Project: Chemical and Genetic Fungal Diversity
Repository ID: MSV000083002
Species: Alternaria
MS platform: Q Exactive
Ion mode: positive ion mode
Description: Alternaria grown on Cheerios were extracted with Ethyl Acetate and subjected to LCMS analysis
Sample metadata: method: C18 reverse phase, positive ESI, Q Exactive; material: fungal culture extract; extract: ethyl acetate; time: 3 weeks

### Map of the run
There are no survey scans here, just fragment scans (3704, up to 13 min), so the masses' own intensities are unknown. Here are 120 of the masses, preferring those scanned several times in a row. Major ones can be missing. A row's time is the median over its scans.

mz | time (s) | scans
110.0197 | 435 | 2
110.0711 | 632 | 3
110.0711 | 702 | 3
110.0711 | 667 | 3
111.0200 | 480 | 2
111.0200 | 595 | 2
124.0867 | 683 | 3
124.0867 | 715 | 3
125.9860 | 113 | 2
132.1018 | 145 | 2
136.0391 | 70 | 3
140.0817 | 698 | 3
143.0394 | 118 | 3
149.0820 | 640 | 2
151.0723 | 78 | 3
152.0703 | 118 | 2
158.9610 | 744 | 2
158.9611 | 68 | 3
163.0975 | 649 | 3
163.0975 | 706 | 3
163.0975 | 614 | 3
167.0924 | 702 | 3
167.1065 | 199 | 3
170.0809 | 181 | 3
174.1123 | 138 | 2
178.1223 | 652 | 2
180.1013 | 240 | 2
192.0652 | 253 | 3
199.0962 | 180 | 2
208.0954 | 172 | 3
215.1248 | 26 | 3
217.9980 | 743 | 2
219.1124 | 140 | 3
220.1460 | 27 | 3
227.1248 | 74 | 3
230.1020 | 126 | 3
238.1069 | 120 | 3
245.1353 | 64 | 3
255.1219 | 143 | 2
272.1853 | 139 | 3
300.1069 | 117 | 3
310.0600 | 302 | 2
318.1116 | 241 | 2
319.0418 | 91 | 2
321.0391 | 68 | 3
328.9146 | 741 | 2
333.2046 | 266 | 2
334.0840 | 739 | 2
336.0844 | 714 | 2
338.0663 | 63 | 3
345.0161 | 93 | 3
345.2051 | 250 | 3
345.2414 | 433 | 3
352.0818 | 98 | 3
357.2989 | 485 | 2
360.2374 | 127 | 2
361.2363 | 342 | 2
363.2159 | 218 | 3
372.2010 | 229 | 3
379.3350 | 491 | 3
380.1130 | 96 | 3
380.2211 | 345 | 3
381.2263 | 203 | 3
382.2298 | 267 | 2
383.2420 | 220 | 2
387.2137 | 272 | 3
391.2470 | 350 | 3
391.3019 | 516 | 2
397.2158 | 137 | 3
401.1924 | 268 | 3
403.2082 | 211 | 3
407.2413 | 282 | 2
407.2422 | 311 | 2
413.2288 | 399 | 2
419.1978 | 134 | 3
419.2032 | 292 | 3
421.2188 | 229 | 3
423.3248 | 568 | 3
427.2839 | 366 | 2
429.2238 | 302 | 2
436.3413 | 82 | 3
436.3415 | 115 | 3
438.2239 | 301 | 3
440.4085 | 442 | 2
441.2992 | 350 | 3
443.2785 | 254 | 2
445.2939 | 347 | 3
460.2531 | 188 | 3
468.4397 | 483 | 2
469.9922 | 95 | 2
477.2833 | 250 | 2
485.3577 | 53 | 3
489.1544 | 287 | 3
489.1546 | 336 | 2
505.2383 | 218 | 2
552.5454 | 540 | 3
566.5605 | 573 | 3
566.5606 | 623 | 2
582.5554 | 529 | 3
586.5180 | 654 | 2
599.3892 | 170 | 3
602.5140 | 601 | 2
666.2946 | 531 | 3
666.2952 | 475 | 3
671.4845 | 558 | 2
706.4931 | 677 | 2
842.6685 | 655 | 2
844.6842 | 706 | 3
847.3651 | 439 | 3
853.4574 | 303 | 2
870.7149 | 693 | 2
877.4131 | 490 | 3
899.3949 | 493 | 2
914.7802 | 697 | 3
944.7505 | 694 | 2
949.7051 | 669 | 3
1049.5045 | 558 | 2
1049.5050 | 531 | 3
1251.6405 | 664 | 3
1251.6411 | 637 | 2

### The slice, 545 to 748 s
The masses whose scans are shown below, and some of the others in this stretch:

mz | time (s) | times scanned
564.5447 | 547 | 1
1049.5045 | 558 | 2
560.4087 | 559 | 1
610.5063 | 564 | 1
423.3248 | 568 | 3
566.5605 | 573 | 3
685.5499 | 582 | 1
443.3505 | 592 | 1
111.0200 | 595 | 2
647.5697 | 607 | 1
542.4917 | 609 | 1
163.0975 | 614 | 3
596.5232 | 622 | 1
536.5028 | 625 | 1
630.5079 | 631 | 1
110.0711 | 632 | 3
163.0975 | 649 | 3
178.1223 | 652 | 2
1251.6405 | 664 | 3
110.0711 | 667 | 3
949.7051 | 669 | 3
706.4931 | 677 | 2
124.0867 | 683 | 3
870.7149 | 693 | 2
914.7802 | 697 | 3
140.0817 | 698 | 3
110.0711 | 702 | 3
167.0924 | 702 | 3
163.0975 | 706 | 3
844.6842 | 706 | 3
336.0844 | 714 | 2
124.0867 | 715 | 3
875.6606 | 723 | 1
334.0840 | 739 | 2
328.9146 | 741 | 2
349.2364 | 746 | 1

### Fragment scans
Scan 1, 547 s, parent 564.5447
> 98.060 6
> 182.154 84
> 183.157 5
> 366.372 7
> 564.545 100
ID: Tentative composition C35H70N3O2+. Another ion of the same compound would help confirm this.
Peak assignments: 98.060 = C5H8NO+; 182.154 = C11H20NO+; 366.372 = C24H48NO+; 564.545 = C35H70N3O2+ (precursor)

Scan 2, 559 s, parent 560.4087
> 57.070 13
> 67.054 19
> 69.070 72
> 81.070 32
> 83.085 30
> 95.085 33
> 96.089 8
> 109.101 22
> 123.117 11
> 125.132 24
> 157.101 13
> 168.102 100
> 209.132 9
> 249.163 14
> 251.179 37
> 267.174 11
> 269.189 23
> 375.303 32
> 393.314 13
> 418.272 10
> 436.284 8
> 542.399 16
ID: The ion is best explained as C37H54NO3+.
Peak assignments: 57.070 = C4H9+; 67.054 = C5H7+; 69.070 = C5H9+; 81.070 = C6H9+; 83.085 = C6H11+; 95.085 = C7H11+; 109.101 = C8H13+; 123.117 = C9H15+; 125.132 = C9H17+; 157.101 = C12H13+; 168.102 = C9H14NO2+; 209.132 = C16H17+; 249.163 = C19H21+; 251.179 = C19H23+; 267.174 = C19H23O+; 269.189 = C19H25O+; 375.303 = C28H39+; 393.314 = C28H41O+; 436.284 = C28H38NO3+; 542.399 = C37H52NO2+

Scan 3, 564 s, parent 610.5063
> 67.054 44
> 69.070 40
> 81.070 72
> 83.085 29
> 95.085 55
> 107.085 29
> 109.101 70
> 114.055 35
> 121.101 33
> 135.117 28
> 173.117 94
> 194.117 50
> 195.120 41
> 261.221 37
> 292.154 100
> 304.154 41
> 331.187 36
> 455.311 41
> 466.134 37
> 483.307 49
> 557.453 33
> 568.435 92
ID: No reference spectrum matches. No confident formula. Small ions: 173.117 C9H17O3+, 135.117 C10H15+, 114.055 C5H8NO2+, 109.101 C8H13+, 107.085 C8H11+, 95.085 C7H11+, 83.085 C6H11+, 81.070 C6H9+, 69.070 C5H9+, 67.054 C5H7+.

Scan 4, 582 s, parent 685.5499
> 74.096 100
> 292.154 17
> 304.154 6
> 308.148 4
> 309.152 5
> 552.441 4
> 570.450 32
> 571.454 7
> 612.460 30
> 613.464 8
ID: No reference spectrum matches. Ranked ion formulas (unconfirmed): C42H73N2O5+ 0.27. Small ions: 74.096 C4H12N+.

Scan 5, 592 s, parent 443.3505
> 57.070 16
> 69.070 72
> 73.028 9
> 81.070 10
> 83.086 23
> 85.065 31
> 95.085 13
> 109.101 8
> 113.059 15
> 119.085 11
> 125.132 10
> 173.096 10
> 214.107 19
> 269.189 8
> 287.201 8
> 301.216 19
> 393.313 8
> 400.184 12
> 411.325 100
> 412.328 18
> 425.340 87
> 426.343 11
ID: The ion is C29H47O3+. Class: Steroids and steroid derivatives.
Peak assignments: 57.070 = C4H9+; 69.070 = C5H9+; 73.028 = C3H5O2+; 81.070 = C6H9+; 83.086 = C6H11+; 85.065 = C5H9O+; 95.085 = C7H11+; 109.101 = C8H13+; 113.059 = C6H9O2+; 119.085 = C9H11+; 125.132 = C9H17+; 173.096 = C12H13O+; 269.189 = C19H25O+; 301.216 = C20H29O2+; 393.313 = C28H41O+; 411.325 = C28H43O2+; 425.340 = C29H45O2+

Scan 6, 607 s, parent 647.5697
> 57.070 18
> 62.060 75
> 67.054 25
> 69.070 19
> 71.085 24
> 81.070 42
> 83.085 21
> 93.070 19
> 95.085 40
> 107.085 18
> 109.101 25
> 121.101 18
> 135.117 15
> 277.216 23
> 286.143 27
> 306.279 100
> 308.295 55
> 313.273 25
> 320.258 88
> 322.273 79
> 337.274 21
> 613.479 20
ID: Tentative composition C40H75N2O4+. Another ion of the same compound would help confirm this.
Peak assignments: 57.070 = C4H9+; 62.060 = C2H8NO+; 67.054 = C5H7+; 69.070 = C5H9+; 71.085 = C5H11+; 81.070 = C6H9+; 83.085 = C6H11+; 93.070 = C7H9+; 95.085 = C7H11+; 107.085 = C8H11+; 109.101 = C8H13+; 135.117 = C10H15+; 277.216 = C18H29O2+; 306.279 = C20H36NO+; 308.295 = C20H38NO+; 313.273 = C19H37O3+; 320.258 = C20H34NO2+; 322.273 = C20H36NO2+; 337.274 = C21H37O3+

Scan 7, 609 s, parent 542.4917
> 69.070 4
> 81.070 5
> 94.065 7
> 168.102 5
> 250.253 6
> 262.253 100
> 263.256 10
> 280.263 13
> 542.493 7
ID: A weak lead: Cer 36:4;O2, C36H65NO3, [M+H-H2O]+.
Peak assignments: 69.070 = C5H9+; 81.070 = C6H9+; 94.065 = C6H8N+; 168.102 = C9H14NO2+; 250.253 = C17H32N+; 262.253 = C18H32N+; 280.263 = C18H34NO+; 542.493 = C36H64NO2+ (precursor)

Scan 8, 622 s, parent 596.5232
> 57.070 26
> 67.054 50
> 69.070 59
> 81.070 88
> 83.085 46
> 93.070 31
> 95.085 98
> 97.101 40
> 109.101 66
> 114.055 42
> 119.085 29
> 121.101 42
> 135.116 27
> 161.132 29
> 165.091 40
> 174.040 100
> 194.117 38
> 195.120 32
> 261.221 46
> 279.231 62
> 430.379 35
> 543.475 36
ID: The ion is C36H70NO5+. Class: Fatty Acyls.
Peak assignments: 57.070 = C4H9+; 67.054 = C5H7+; 69.070 = C5H9+; 81.070 = C6H9+; 83.085 = C6H11+; 93.070 = C7H9+; 95.085 = C7H11+; 97.101 = C7H13+; 109.101 = C8H13+; 119.085 = C9H11+; 135.116 = C10H15+; 161.132 = C12H17+; 165.091 = C10H13O2+; 174.040 = C6H8NO5+; 194.117 = C11H16NO2+; 261.221 = C18H29O+; 279.231 = C18H31O2+; 543.475 = C36H63O3+

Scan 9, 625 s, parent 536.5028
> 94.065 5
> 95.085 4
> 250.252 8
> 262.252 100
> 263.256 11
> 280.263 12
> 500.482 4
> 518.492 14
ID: C34H66NO3+; most likely C34H65NO3 as [M+H]+. No structure assigned. Class: Sphingolipids.
Peak assignments: 94.065 = C6H8N+; 95.085 = C7H11+; 250.252 = C17H32N+; 262.252 = C18H32N+; 280.263 = C18H34NO+; 500.482 = C34H62NO+; 518.492 = C34H64NO2+

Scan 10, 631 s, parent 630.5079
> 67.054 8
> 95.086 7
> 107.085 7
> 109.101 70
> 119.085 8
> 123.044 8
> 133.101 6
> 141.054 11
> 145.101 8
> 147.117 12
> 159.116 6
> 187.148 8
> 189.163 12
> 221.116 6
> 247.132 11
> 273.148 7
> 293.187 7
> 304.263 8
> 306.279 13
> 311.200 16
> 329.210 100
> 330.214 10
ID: Tentative composition C39H68NO5+.
Peak assignments: 67.054 = C5H7+; 95.086 = C7H11+; 107.085 = C8H11+; 109.101 = C8H13+; 119.085 = C9H11+; 123.044 = C7H7O2+; 133.101 = C10H13+; 141.054 = C7H9O3+; 145.101 = C11H13+; 147.117 = C11H15+; 159.116 = C12H15+; 187.148 = C14H19+; 189.163 = C14H21+; 221.116 = C13H17O3+; 247.132 = C15H19O3+; 273.148 = C17H21O3+; 304.263 = C20H34NO+; 306.279 = C20H36NO+; 311.200 = C21H27O2+; 329.210 = C21H29O3+

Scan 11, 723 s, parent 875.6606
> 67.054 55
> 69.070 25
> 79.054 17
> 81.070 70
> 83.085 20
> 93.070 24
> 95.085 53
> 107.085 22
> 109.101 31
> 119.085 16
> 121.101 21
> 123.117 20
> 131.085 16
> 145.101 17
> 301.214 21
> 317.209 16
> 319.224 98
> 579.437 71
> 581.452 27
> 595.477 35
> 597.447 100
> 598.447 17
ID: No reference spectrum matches. No confident formula. Small ions: 145.101 C11H13+, 131.085 C10H11+, 123.117 C9H15+, 119.085 C9H11+, 109.101 C8H13+, 107.085 C8H11+, 95.085 C7H11+, 93.070 C7H9+, 83.085 C6H11+, 81.070 C6H9+, 79.054 C6H7+, 69.070 C5H9+, 67.054 C5H7+.

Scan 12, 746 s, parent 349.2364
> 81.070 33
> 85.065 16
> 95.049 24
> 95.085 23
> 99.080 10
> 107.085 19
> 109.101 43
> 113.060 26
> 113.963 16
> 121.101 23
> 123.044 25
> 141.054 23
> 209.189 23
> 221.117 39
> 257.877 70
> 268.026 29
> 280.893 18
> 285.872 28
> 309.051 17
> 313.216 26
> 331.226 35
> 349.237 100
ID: The ion is C21H33O4+.
Peak assignments: 81.070 = C6H9+; 85.065 = C5H9O+; 95.049 = C6H7O+; 95.085 = C7H11+; 99.080 = C6H11O+; 107.085 = C8H11+; 109.101 = C8H13+; 113.060 = C6H9O2+; 123.044 = C7H7O2+; 141.054 = C7H9O3+; 209.189 = C14H25O+; 221.117 = C13H17O3+; 313.216 = C21H29O2+; 331.226 = C21H31O3+; 349.237 = C21H33O4+ (precursor)
Ranked candidates for C21H32O4 [M+H]+: Alfadolone, CC12CC(=O)C3C(CCC4CC(O)CCC43C)C1CCC2C(=O)CO, p=0.25; CC(=O)C1(O)CCC2C3CCC4CC(O)CCC4(C)C3C(=O)CC21C, p=0.17; ACTG-toxin A, CC(C)=CCCC(C)C1=CCC(C)(O)C1CC1=C(O)C(O)CCC1=O, p=0.12; Tricycloalternarene I, CC(C)=CCCC(C)(O)C1CCC2(C)OC3=C(CC12)C(=O)C(O)CC3, p=0.08; not listed, p=0.38

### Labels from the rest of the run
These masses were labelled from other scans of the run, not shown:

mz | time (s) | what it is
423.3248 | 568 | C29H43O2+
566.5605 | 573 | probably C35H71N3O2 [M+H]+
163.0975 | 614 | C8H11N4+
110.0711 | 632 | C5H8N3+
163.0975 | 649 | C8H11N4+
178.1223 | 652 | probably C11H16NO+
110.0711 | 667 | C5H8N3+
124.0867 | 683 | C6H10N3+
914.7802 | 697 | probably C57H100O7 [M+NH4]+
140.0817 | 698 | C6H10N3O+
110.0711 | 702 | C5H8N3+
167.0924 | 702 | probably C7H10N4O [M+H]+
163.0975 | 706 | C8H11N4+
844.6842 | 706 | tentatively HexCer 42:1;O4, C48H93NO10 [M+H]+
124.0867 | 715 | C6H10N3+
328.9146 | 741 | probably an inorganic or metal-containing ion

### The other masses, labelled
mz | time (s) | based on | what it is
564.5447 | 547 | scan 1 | tentatively C35H70N3O2+
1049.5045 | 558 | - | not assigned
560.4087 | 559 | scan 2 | C37H54NO3+
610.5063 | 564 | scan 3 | not assigned
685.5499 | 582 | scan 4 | not assigned
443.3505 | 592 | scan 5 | C29H47O3+
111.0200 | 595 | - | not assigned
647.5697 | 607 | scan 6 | tentatively C40H75N2O4+
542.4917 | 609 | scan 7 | tentatively Cer 36:4;O2, C36H65NO3 [M+H-H2O]+
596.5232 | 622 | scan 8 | C36H70NO5+
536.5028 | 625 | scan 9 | probably C34H65NO3 [M+H]+
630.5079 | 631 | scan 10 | tentatively C39H68NO5+
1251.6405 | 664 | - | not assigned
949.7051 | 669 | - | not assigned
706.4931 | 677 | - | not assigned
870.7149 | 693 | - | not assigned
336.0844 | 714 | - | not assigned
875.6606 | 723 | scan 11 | not assigned
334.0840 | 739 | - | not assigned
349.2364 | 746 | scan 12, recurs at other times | C21H33O4+ (perhaps background, or a peak's tail)